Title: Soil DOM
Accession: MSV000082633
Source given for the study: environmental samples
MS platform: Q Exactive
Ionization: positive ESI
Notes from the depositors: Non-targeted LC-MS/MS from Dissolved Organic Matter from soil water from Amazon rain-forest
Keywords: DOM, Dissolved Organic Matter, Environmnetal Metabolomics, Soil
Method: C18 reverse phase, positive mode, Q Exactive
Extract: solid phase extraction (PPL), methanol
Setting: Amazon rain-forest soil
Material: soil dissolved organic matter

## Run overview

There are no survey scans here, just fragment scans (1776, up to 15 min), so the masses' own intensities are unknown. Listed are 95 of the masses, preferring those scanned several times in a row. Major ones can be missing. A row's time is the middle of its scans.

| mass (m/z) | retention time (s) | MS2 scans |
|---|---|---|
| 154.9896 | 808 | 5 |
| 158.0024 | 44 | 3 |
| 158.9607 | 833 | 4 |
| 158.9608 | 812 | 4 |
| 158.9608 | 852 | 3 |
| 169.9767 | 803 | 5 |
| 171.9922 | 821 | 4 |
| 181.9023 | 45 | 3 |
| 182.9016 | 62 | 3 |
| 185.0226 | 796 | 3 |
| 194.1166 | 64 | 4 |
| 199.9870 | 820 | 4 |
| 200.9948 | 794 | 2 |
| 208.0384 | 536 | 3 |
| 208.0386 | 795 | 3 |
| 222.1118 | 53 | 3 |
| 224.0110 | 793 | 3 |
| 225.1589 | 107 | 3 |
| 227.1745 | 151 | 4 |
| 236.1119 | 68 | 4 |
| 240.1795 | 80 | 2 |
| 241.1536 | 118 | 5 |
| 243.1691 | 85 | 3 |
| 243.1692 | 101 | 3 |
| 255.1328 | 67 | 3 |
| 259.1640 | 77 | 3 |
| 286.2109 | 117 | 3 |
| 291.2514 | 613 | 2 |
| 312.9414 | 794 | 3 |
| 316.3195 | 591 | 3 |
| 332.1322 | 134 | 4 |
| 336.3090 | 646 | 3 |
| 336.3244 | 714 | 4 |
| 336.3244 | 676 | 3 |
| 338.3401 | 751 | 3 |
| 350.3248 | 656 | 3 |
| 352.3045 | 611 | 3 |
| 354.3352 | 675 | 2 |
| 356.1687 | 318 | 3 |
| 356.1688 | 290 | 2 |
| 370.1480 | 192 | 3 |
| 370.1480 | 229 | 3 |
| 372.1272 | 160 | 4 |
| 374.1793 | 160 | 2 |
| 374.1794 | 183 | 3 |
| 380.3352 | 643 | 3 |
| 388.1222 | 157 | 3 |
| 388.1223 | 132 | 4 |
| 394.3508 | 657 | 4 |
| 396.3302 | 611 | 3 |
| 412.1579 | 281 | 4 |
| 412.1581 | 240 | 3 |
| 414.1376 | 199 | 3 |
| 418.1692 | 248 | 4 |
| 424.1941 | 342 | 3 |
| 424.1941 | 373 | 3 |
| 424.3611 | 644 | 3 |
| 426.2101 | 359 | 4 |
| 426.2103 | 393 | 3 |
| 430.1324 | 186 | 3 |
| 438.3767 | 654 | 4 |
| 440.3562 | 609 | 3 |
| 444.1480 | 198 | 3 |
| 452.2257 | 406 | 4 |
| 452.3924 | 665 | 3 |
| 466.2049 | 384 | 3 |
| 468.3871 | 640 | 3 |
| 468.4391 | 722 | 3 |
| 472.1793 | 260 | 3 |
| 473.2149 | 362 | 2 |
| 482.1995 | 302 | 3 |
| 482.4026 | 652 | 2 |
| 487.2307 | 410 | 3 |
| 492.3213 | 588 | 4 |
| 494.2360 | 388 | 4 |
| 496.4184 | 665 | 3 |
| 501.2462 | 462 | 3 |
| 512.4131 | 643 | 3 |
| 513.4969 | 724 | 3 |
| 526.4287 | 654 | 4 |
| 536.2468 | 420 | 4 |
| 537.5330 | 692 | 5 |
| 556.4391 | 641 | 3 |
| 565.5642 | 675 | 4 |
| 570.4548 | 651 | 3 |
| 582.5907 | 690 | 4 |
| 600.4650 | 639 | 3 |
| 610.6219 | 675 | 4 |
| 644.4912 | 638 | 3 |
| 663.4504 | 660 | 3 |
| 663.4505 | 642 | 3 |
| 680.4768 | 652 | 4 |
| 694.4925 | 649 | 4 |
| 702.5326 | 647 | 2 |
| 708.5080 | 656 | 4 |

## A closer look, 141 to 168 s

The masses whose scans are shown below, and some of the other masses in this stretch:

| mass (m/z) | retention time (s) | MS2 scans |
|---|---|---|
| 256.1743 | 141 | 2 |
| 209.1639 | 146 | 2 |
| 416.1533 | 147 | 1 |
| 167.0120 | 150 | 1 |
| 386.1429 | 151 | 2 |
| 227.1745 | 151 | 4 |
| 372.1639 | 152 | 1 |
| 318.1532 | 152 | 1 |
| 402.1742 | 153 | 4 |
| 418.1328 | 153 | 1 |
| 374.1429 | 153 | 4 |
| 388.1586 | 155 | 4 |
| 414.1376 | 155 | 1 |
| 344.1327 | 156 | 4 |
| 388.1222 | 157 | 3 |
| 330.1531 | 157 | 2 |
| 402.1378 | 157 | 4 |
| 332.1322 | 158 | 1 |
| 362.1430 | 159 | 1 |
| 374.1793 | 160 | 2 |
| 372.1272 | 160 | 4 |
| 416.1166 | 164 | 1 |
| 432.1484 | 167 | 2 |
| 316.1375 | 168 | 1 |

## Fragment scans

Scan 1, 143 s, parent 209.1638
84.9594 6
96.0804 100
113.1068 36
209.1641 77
Best ion formula, uncertain: C12H21N2O+. (p = 0.82).
Assigned peaks:
96.0804 C6H10N+ loss of C6H11NO
113.1068 C6H13N2+ loss of C6H8O
209.1641 C12H21N2O+ (precursor)

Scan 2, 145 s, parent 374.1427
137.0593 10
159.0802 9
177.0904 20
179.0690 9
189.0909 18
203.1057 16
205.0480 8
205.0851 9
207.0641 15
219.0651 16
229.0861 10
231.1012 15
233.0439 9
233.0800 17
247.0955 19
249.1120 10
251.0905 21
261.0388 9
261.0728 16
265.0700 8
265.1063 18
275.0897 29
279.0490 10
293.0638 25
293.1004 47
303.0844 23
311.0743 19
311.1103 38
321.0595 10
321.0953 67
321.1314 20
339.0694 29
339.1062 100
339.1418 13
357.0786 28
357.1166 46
C16H24NO9+; most likely C16H20O9 as [M+NH4]+. No structure assigned. (p = 0.96).
Assigned peaks:
137.0593 C8H9O2+
159.0802 C11H11O+
177.0904 C11H13O2+ loss of C5H11NO7
179.0690 C10H11O3+ loss of C6H13NO6
189.0909 C12H13O2+ loss of C4H11NO7
203.1057 C13H15O2+ loss of C3H9NO7
205.0480 C11H9O4+
205.0851 C12H13O3+ loss of C4H11NO6
207.0641 C11H11O4+ loss of C5H13NO5
231.1012 C14H15O3+
233.0800 C13H13O4+
247.0955 C14H15O4+
249.1120 C14H17O4+ loss of C2H7NO5
251.0905 C13H15O5+ loss of C3H9NO4
261.0388 C13H9O6+
265.0700 C13H13O6+
265.1063 C14H17O5+ loss of C2H7NO4
275.0897 C15H15O5+
279.0490 C13H11O7+
293.0638 C14H13O7+
293.1004 C15H17O6+
303.0844 C16H15O6+
311.0743 C14H15O8+
311.1103 C15H19O7+ loss of CH5NO2
321.0953 C16H17O7+ loss of 2 H2O + NH3
339.1062 C16H19O8+ loss of H2O + NH3
357.1166 C16H21O9+ loss of NH3

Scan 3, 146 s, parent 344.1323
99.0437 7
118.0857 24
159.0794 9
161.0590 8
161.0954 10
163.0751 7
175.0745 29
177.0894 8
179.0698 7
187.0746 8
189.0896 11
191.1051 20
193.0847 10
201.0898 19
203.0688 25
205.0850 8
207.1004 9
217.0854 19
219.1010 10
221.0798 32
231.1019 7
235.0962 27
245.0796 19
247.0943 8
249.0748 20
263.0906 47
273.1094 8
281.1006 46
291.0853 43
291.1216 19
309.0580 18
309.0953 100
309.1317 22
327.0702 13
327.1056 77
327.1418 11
The ion is C15H22NO8+. (p = 1.00).
Assigned peaks:
99.0437 C5H7O2+
159.0794 C11H11O+ loss of C4H11NO7
161.0590 C10H9O2+ loss of C5H13NO6
161.0954 C11H13O+ loss of C4H9NO7
163.0751 C10H11O2+ loss of C5H11NO6
175.0745 C11H11O2+ loss of C4H11NO6
177.0894 C11H13O2+ loss of C4H9NO6
179.0698 C10H11O3+ loss of C5H11NO5
187.0746 C12H11O2+
189.0896 C12H13O2+ loss of C3H9NO6
191.1051 C12H15O2+ loss of C3H7NO6
193.0847 C11H13O3+ loss of C4H9NO5
201.0898 C13H13O2+
203.0688 C12H11O3+
205.0850 C12H13O3+ loss of C3H9NO5
207.1004 C12H15O3+ loss of C3H7NO5
217.0854 C13H13O3+
219.1010 C13H15O3+ loss of C2H7NO5
221.0798 C12H13O4+ loss of C3H9NO4
235.0962 C13H15O4+ loss of C2H7NO4
245.0796 C14H13O4+
247.0943 C14H15O4+
249.0748 C13H13O5+
263.0906 C14H15O5+
281.1006 C14H17O6+ loss of CH5NO2
291.0853 C15H15O6+ loss of 2 H2O + NH3
309.0953 C15H17O7+ loss of H2O + NH3
327.1056 C15H19O8+ loss of NH3

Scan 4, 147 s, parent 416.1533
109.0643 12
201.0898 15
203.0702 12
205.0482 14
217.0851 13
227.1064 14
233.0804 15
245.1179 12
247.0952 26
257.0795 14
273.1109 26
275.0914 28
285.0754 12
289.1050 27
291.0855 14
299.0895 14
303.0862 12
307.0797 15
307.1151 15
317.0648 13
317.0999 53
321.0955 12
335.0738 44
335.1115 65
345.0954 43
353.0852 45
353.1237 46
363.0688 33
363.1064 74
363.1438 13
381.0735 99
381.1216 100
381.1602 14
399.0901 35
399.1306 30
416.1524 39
C18H26NO10+; most likely C18H22O10 as [M+NH4]+. No structure assigned. (p = 0.96).
Assigned peaks:
109.0643 C7H9O+
201.0898 C13H13O2+
203.0702 C12H11O3+
205.0482 C11H9O4+
217.0851 C13H13O3+ loss of C5H13NO7
227.1064 C15H15O2+
233.0804 C13H13O4+ loss of C5H13NO6
247.0952 C14H15O4+ loss of C4H11NO6
257.0795 C15H13O4+
273.1109 C16H17O4+
275.0914 C15H15O5+
285.0754 C16H13O5+
289.1050 C16H17O5+
291.0855 C15H15O6+
299.0895 C17H15O5+
303.0862 C16H15O6+
307.0797 C15H15O7+
307.1151 C16H19O6+ loss of C2H7NO4
317.0648 C16H13O7+
317.0999 C17H17O6+
321.0955 C16H17O7+
335.0738 C16H15O8+
335.1115 C17H19O7+
345.0954 C18H17O7+
353.0852 C16H17O9+
363.1064 C18H19O8+ loss of 2 H2O + NH3
416.1524 C18H26NO10+ (precursor)

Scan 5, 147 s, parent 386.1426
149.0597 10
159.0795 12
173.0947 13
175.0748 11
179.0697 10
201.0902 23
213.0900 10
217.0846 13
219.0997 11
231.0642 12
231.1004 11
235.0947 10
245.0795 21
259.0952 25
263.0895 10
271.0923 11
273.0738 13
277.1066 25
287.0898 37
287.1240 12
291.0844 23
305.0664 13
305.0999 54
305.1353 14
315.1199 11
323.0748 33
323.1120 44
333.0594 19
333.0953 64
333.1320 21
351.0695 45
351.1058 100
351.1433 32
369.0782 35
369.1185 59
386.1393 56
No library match. Formula: undetermined. Neutral losses: H2O + NH3 to 351.1058.

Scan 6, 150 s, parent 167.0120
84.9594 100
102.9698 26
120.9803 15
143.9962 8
Likely inorganic or metal-containing ion. (p = 0.80)

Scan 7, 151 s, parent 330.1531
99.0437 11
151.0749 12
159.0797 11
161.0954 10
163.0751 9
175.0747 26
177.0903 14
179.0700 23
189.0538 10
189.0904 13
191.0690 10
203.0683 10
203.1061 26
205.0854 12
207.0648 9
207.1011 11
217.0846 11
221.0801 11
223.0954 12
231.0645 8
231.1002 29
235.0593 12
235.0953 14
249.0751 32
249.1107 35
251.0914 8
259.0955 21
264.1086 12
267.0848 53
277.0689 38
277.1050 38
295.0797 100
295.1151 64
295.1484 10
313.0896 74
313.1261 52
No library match. Formula: undetermined. Neutral losses: NH3 to 313.1261. By mass alone: 99.0437 C5H7O2+.

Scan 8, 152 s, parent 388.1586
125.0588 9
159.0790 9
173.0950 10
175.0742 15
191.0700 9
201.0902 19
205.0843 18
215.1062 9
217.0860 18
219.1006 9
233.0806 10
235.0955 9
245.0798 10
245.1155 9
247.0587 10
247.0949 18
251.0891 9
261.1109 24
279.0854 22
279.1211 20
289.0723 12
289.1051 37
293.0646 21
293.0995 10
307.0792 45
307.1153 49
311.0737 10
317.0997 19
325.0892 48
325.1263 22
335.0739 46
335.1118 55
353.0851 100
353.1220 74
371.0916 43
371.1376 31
C17H26NO9+; most likely C17H22O9 as [M+NH4]+. No structure assigned. (p = 0.97).
Assigned peaks:
125.0588 C7H9O2+
159.0790 C11H11O+
173.0950 C12H13O+
175.0742 C11H11O2+
191.0700 C11H11O3+ loss of C6H15NO6
201.0902 C13H13O2+
205.0843 C12H13O3+ loss of C5H13NO6
215.1062 C14H15O2+
219.1006 C13H15O3+ loss of C4H11NO6
235.0955 C13H15O4+ loss of C4H11NO5
245.0798 C14H13O4+
245.1155 C15H17O3+
247.0949 C14H15O4+
261.1109 C15H17O4+
279.0854 C14H15O6+
279.1211 C15H19O5+ loss of C2H7NO4
289.1051 C16H17O5+
293.0646 C14H13O7+
293.0995 C15H17O6+
307.0792 C15H15O7+
307.1153 C16H19O6+
311.0737 C14H15O8+
317.0997 C17H17O6+
325.0892 C15H17O8+
325.1263 C16H21O7+ loss of CH5NO2
335.1118 C17H19O7+ loss of 2 H2O + NH3
353.1220 C17H21O8+ loss of H2O + NH3

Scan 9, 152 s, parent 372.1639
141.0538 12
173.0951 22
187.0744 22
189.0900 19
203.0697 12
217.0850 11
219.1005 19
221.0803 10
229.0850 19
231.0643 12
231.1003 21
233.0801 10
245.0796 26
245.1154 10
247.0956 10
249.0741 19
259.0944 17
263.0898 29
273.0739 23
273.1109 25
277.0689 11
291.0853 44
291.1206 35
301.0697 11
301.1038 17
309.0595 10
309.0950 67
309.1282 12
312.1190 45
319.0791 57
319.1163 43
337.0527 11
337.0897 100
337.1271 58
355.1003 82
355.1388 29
C17H26NO8+; most likely C17H22O8 as [M+NH4]+. No structure assigned. (p = 0.94).
Assigned peaks:
141.0538 C7H9O3+
173.0951 C12H13O+ loss of C5H13NO7
187.0744 C12H11O2+
189.0900 C12H13O2+ loss of C5H13NO6
203.0697 C12H11O3+
219.1005 C13H15O3+ loss of C4H11NO5
221.0803 C12H13O4+ loss of C5H13NO4
229.0850 C14H13O3+
231.1003 C14H15O3+
245.0796 C14H13O4+
245.1154 C15H17O3+
247.0956 C14H15O4+
259.0944 C15H15O4+
263.0898 C14H15O5+
273.0739 C15H13O5+
273.1109 C16H17O4+
277.0689 C14H13O6+
291.0853 C15H15O6+
291.1206 C16H19O5+
309.0950 C15H17O7+
312.1190 C15H20O7+•
319.1163 C17H19O6+ loss of 2 H2O + NH3
337.1271 C17H21O7+ loss of H2O + NH3
355.1388 C17H23O8+ loss of NH3

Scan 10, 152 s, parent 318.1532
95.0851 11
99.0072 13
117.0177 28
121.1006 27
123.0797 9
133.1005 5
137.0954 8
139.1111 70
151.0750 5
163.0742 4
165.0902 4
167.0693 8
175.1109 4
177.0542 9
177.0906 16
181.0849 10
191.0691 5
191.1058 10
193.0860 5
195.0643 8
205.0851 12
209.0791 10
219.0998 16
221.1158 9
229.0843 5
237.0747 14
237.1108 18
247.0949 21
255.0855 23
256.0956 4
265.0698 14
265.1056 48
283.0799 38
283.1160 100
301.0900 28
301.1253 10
C14H24NO7+; most likely C14H20O7 as [M+NH4]+. No structure assigned. (p = 0.99).
Assigned peaks:
95.0851 C7H11+
99.0072 C4H3O3+
117.0177 C4H5O4+
121.1006 C9H13+ loss of C5H11NO7
123.0797 C8H11O+ loss of C6H13NO6
133.1005 C10H13+ loss of C4H11NO7
137.0954 C9H13O+ loss of C5H11NO6
139.1111 C9H15O+ loss of C5H9NO6
151.0750 C9H11O2+ loss of C5H13NO5
163.0742 C10H11O2+
165.0902 C10H13O2+ loss of C4H11NO5
167.0693 C9H11O3+ loss of C5H13NO4
175.1109 C12H15O+
177.0906 C11H13O2+
181.0849 C10H13O3+ loss of C4H11NO4
191.0691 C11H11O3+
191.1058 C12H15O2+
193.0860 C11H13O3+
205.0851 C12H13O3+
209.0791 C11H13O4+
219.0998 C13H15O3+
221.1158 C13H17O3+
229.0843 C14H13O3+
237.0747 C12H13O5+
237.1108 C13H17O4+
247.0949 C14H15O4+
255.0855 C12H15O6+
265.1056 C14H17O5+ loss of 2 H2O + NH3
283.1160 C14H19O6+ loss of H2O + NH3

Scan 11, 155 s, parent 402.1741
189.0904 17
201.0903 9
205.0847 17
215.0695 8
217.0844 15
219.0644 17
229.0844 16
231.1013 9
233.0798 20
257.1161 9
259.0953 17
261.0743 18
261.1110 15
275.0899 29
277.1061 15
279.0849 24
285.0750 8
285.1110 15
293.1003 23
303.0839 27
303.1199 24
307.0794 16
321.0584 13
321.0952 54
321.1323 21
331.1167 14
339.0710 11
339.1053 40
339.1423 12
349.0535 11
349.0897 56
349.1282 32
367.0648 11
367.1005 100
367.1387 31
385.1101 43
C18H28NO9+; most likely C18H24O9 as [M+NH4]+. No structure assigned. (p = 0.96).
Assigned peaks:
189.0904 C12H13O2+
201.0903 C13H13O2+
205.0847 C12H13O3+ loss of C6H15NO6
215.0695 C13H11O3+
217.0844 C13H13O3+
219.0644 C12H11O4+
257.1161 C16H17O3+
259.0953 C15H15O4+
261.1110 C15H17O4+
275.0899 C15H15O5+
277.1061 C15H17O5+
285.0750 C16H13O5+
285.1110 C17H17O4+
293.1003 C15H17O6+
303.0839 C16H15O6+
307.0794 C15H15O7+
321.0952 C16H17O7+
321.1323 C17H21O6+
331.1167 C18H19O6+
339.1053 C16H19O8+
339.1423 C17H23O7+ loss of CH5NO2
349.1282 C18H21O7+ loss of 2 H2O + NH3
367.1387 C18H23O8+ loss of H2O + NH3

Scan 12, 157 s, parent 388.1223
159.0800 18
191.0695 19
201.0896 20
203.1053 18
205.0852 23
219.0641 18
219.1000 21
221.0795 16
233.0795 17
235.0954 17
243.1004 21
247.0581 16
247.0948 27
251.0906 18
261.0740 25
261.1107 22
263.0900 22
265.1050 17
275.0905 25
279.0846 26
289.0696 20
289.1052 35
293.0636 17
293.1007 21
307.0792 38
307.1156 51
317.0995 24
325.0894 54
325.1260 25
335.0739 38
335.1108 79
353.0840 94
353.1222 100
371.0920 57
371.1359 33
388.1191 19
C16H22NO10+; most likely C16H18O10 as [M+NH4]+. No structure assigned. (p = 0.91).
Assigned peaks:
159.0800 C11H11O+
191.0695 C11H11O3+ loss of C5H11NO7
201.0896 C13H13O2+ loss of C3H9NO8
203.1053 C13H15O2+ loss of C3H7NO8
205.0852 C12H13O3+ loss of C4H9NO7
219.0641 C12H11O4+ loss of C4H11NO6
219.1000 C13H15O3+ loss of C3H7NO7
221.0795 C12H13O4+ loss of C4H9NO6
233.0795 C13H13O4+ loss of C3H9NO6
235.0954 C13H15O4+ loss of C3H7NO6
243.1004 C15H15O3+
247.0581 C13H11O5+
247.0948 C14H15O4+ loss of C2H7NO6
251.0906 C13H15O5+ loss of C3H7NO5
261.0740 C14H13O5+
261.1107 C15H17O4+ loss of CH5NO6
263.0900 C14H15O5+ loss of C2H7NO5
265.1050 C14H17O5+ loss of C2H5NO5
275.0905 C15H15O5+
279.0846 C14H15O6+ loss of C2H7NO4
289.0696 C15H13O6+
293.0636 C14H13O7+
293.1007 C15H17O6+ loss of CH5NO4
307.0792 C15H15O7+
325.0894 C15H17O8+ loss of CH5NO2
335.0739 C16H15O8+ loss of 2 H2O + NH3
353.0840 C16H17O9+ loss of H2O + NH3
388.1191 C16H22NO10+ (precursor)

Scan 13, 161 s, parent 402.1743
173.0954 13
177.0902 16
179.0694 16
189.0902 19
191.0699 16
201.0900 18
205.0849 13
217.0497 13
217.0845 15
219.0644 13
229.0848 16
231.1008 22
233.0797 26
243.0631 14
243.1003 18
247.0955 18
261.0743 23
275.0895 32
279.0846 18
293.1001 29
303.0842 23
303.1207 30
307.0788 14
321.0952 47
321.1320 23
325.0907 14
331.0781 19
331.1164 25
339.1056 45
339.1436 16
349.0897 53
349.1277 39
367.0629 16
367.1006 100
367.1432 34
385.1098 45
C18H28NO9+; most likely C18H24O9 as [M+NH4]+. No structure assigned. (p = 0.94).
Assigned peaks:
173.0954 C12H13O+
177.0902 C11H13O2+
179.0694 C10H11O3+
189.0902 C12H13O2+
191.0699 C11H11O3+
201.0900 C13H13O2+
205.0849 C12H13O3+ loss of C6H15NO6
217.0845 C13H13O3+
219.0644 C12H11O4+
243.1003 C15H15O3+
275.0895 C15H15O5+
293.1001 C15H17O6+
303.0842 C16H15O6+
303.1207 C17H19O5+
307.0788 C15H15O7+
321.0952 C16H17O7+
321.1320 C17H21O6+
325.0907 C15H17O8+
331.1164 C18H19O6+
339.1056 C16H19O8+
339.1436 C17H23O7+ loss of CH5NO2
349.1277 C18H21O7+ loss of 2 H2O + NH3

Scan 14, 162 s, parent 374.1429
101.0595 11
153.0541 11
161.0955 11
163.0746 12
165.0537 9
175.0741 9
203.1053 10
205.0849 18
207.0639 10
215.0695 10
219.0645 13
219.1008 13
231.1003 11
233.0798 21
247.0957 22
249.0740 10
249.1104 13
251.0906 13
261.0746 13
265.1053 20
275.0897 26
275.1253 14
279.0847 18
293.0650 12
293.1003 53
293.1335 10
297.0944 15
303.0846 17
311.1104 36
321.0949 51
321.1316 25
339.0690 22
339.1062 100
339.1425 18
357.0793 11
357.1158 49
C16H24NO9+; most likely C16H20O9 as [M+NH4]+. No structure assigned. (p = 0.99).
Assigned peaks:
101.0595 C5H9O2+
153.0541 C8H9O3+
161.0955 C11H13O+
163.0746 C10H11O2+
165.0537 C9H9O3+
175.0741 C11H11O2+ loss of C5H13NO7
203.1053 C13H15O2+ loss of C3H9NO7
205.0849 C12H13O3+ loss of C4H11NO6
207.0639 C11H11O4+ loss of C5H13NO5
215.0695 C13H11O3+
219.1008 C13H15O3+ loss of C3H9NO6
231.1003 C14H15O3+
233.0798 C13H13O4+
247.0957 C14H15O4+
249.0740 C13H13O5+
249.1104 C14H17O4+ loss of C2H7NO5
251.0906 C13H15O5+ loss of C3H9NO4
261.0746 C14H13O5+
265.1053 C14H17O5+ loss of C2H7NO4
275.0897 C15H15O5+
279.0847 C14H15O6+
293.0650 C14H13O7+
293.1003 C15H17O6+
297.0944 C14H17O7+ loss of C2H7NO2
303.0846 C16H15O6+
311.1104 C15H19O7+ loss of CH5NO2
321.0949 C16H17O7+ loss of 2 H2O + NH3
339.1062 C16H19O8+ loss of H2O + NH3
357.1158 C16H21O9+ loss of NH3

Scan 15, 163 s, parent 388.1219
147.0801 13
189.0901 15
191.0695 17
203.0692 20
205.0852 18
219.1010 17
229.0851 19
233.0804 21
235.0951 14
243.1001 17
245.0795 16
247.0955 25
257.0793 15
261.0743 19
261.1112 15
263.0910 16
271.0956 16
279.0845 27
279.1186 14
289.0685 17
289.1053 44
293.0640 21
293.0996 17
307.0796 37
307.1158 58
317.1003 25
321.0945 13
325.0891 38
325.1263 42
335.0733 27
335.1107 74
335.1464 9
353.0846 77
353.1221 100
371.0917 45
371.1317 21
C16H22NO10+; most likely C16H18O10 as [M+NH4]+. No structure assigned. (p = 0.92).
Assigned peaks:
147.0801 C10H11O+
189.0901 C12H13O2+ loss of C4H9NO8
191.0695 C11H11O3+ loss of C5H11NO7
203.0692 C12H11O3+ loss of C4H11NO7
205.0852 C12H13O3+ loss of C4H9NO7
219.1010 C13H15O3+ loss of C3H7NO7
229.0851 C14H13O3+
233.0804 C13H13O4+ loss of C3H9NO6
235.0951 C13H15O4+ loss of C3H7NO6
243.1001 C15H15O3+
245.0795 C14H13O4+
247.0955 C14H15O4+ loss of C2H7NO6
257.0793 C15H13O4+
261.0743 C14H13O5+
261.1112 C15H17O4+ loss of CH5NO6
263.0910 C14H15O5+ loss of C2H7NO5
279.0845 C14H15O6+ loss of C2H7NO4
289.0685 C15H13O6+
293.0640 C14H13O7+
293.0996 C15H17O6+ loss of CH5NO4
307.0796 C15H15O7+
325.0891 C15H17O8+ loss of CH5NO2
335.0733 C16H15O8+ loss of 2 H2O + NH3
353.0846 C16H17O9+ loss of H2O + NH3

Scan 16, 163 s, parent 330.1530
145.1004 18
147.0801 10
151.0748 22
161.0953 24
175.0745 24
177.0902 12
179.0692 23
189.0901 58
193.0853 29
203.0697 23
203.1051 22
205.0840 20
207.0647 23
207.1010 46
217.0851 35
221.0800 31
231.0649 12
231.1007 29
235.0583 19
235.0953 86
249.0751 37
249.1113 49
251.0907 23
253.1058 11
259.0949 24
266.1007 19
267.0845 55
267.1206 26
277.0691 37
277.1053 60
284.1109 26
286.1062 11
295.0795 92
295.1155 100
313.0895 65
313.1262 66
The ion is C15H24NO7+. (p = 1.00).
Assigned peaks:
145.1004 C11H13+ loss of C4H11NO7
147.0801 C10H11O+ loss of C5H13NO6
151.0748 C9H11O2+ loss of C6H13NO5
161.0953 C11H13O+ loss of C4H11NO6
175.0745 C11H11O2+
177.0902 C11H13O2+ loss of C4H11NO5
179.0692 C10H11O3+ loss of C5H13NO4
189.0901 C12H13O2+
193.0853 C11H13O3+ loss of C4H11NO4
203.0697 C12H11O3+
203.1051 C13H15O2+
207.1010 C12H15O3+ loss of C3H9NO4
217.0851 C13H13O3+
221.0800 C12H13O4+
231.0649 C13H11O4+
231.1007 C14H15O3+
235.0583 C12H11O5+
235.0953 C13H15O4+
249.0751 C13H13O5+
249.1113 C14H17O4+
251.0907 C13H15O5+
253.1058 C13H17O5+ loss of C2H7NO2
259.0949 C15H15O4+
266.1007 C13H16NO5+
267.0845 C13H15O6+
267.1206 C14H19O5+ loss of CH5NO2
277.1053 C15H17O5+ loss of 2 H2O + NH3
284.1109 C13H18NO6+ loss of C2H6O
295.1155 C15H19O6+ loss of H2O + NH3
313.1262 C15H21O7+ loss of NH3

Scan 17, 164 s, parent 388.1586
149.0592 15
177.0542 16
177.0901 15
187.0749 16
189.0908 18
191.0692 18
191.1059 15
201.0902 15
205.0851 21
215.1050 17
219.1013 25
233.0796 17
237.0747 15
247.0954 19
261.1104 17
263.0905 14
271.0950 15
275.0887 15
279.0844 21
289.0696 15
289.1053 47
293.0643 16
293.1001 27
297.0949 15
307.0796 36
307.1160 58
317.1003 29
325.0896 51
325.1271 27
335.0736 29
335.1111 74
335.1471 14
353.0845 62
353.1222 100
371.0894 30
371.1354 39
C17H26NO9+; most likely C17H22O9 as [M+NH4]+. No structure assigned. (p = 0.96).
Assigned peaks:
149.0592 C9H9O2+
177.0542 C10H9O3+
177.0901 C11H13O2+
187.0749 C12H11O2+
189.0908 C12H13O2+ loss of C5H13NO7
191.0692 C11H11O3+ loss of C6H15NO6
191.1059 C12H15O2+ loss of C5H11NO7
201.0902 C13H13O2+
205.0851 C12H13O3+ loss of C5H13NO6
215.1050 C14H15O2+
219.1013 C13H15O3+ loss of C4H11NO6
237.0747 C12H13O5+ loss of C5H13NO4
247.0954 C14H15O4+
261.1104 C15H17O4+
263.0905 C14H15O5+
271.0950 C16H15O4+
279.0844 C14H15O6+
289.0696 C15H13O6+
289.1053 C16H17O5+
293.0643 C14H13O7+
293.1001 C15H17O6+
297.0949 C14H17O7+ loss of C3H9NO2
307.0796 C15H15O7+
307.1160 C16H19O6+
317.1003 C17H17O6+
325.0896 C15H17O8+
325.1271 C16H21O7+ loss of CH5NO2
335.1111 C17H19O7+ loss of 2 H2O + NH3
353.1222 C17H21O8+ loss of H2O + NH3

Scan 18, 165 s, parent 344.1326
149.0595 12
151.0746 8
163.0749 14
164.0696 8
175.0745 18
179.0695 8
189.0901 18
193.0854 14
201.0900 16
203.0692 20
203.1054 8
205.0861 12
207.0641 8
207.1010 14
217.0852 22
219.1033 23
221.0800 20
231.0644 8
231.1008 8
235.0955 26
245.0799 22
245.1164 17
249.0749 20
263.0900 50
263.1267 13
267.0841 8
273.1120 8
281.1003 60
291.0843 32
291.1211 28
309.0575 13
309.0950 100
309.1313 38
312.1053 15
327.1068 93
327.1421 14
C15H22NO8+; most likely C15H18O8 as [M+NH4]+. No structure assigned. (p = 0.95).
Assigned peaks:
149.0595 C9H9O2+ loss of C6H13NO6
151.0746 C9H11O2+ loss of C6H11NO6
163.0749 C10H11O2+ loss of C5H11NO6
164.0696 C9H10NO2+ loss of C6H12O6
175.0745 C11H11O2+ loss of C4H11NO6
179.0695 C10H11O3+ loss of C5H11NO5
189.0901 C12H13O2+ loss of C3H9NO6
193.0854 C11H13O3+ loss of C4H9NO5
201.0900 C13H13O2+
203.0692 C12H11O3+
203.1054 C13H15O2+ loss of C2H7NO6
207.0641 C11H11O4+ loss of C4H11NO4
207.1010 C12H15O3+ loss of C3H7NO5
217.0852 C13H13O3+
221.0800 C12H13O4+ loss of C3H9NO4
231.0644 C13H11O4+
231.1008 C14H15O3+
235.0955 C13H15O4+ loss of C2H7NO4
245.0799 C14H13O4+
249.0749 C13H13O5+
263.0900 C14H15O5+
267.0841 C13H15O6+ loss of C2H7NO2
281.1003 C14H17O6+ loss of CH5NO2
291.0843 C15H15O6+ loss of 2 H2O + NH3
309.0950 C15H17O7+ loss of H2O + NH3
312.1053 C14H18NO7+ loss of CH4O
327.1068 C15H19O8+ loss of NH3

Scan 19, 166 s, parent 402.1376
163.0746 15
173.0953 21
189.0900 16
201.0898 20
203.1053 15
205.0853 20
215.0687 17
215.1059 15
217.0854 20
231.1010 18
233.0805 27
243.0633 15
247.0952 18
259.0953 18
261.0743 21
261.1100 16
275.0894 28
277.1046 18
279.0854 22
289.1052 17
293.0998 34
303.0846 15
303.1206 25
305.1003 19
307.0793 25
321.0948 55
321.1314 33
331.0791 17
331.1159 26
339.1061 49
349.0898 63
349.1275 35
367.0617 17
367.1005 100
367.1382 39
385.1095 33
C17H24NO10+; most likely C17H20O10 as [M+NH4]+. No structure assigned. (p = 0.93).
Assigned peaks:
163.0746 C10H11O2+
173.0953 C12H13O+
189.0900 C12H13O2+
201.0898 C13H13O2+
203.1053 C13H15O2+ loss of C4H9NO8
205.0853 C12H13O3+ loss of C5H11NO7
215.0687 C13H11O3+
215.1059 C14H15O2+ loss of C3H9NO8
217.0854 C13H13O3+ loss of C4H11NO7
231.1010 C14H15O3+ loss of C3H9NO7
233.0805 C13H13O4+ loss of C4H11NO6
243.0633 C14H11O4+
247.0952 C14H15O4+ loss of C3H9NO6
259.0953 C15H15O4+
261.0743 C14H13O5+
261.1100 C15H17O4+ loss of C2H7NO6
275.0894 C15H15O5+
279.0854 C14H15O6+ loss of C3H9NO4
289.1052 C16H17O5+
293.0998 C15H17O6+ loss of C2H7NO4
303.0846 C16H15O6+
305.1003 C16H17O6+
307.0793 C15H15O7+
321.0948 C16H17O7+
331.0791 C17H15O7+
339.1061 C16H19O8+ loss of CH5NO2
349.0898 C17H17O8+ loss of 2 H2O + NH3
367.1005 C17H19O9+ loss of H2O + NH3

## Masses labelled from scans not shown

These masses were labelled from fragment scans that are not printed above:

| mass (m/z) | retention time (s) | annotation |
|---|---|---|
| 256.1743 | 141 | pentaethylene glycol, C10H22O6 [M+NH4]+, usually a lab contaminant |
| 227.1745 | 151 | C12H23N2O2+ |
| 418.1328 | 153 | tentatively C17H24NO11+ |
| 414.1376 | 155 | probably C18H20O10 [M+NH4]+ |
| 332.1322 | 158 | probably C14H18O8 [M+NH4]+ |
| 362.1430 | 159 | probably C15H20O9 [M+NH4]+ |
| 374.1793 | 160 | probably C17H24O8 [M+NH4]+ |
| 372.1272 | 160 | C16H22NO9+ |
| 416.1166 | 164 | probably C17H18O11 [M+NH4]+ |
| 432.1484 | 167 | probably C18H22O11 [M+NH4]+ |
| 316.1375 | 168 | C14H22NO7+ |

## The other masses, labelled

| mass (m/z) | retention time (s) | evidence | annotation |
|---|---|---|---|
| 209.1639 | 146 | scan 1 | tentatively C12H21N2O+ |
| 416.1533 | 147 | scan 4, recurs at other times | probably C18H22O10 [M+NH4]+ (perhaps background, or a peak's tail) |
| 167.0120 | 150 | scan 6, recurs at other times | probably an inorganic or metal-containing ion (perhaps background, or a peak's tail) |
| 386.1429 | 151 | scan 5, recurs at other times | unlabelled (perhaps background, or a peak's tail) |
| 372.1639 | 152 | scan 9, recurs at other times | probably C17H22O8 [M+NH4]+ (perhaps background, or a peak's tail) |
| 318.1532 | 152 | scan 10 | probably C14H20O7 [M+NH4]+ |
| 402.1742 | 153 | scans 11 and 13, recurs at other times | probably C18H24O9 [M+NH4]+ (perhaps background, or a peak's tail) |
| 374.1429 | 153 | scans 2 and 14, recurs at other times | probably C16H20O9 [M+NH4]+ (perhaps background, or a peak's tail) |
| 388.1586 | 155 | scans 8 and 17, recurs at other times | probably C17H22O9 [M+NH4]+ (perhaps background, or a peak's tail) |
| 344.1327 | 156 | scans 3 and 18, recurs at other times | probably C15H18O8 [M+NH4]+ (perhaps background, or a peak's tail) |
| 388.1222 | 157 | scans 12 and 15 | probably C16H18O10 [M+NH4]+ |
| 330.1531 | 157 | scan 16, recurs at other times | C15H24NO7+ (perhaps background, or a peak's tail) |
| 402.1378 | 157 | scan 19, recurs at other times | probably C17H20O10 [M+NH4]+ (perhaps background, or a peak's tail) |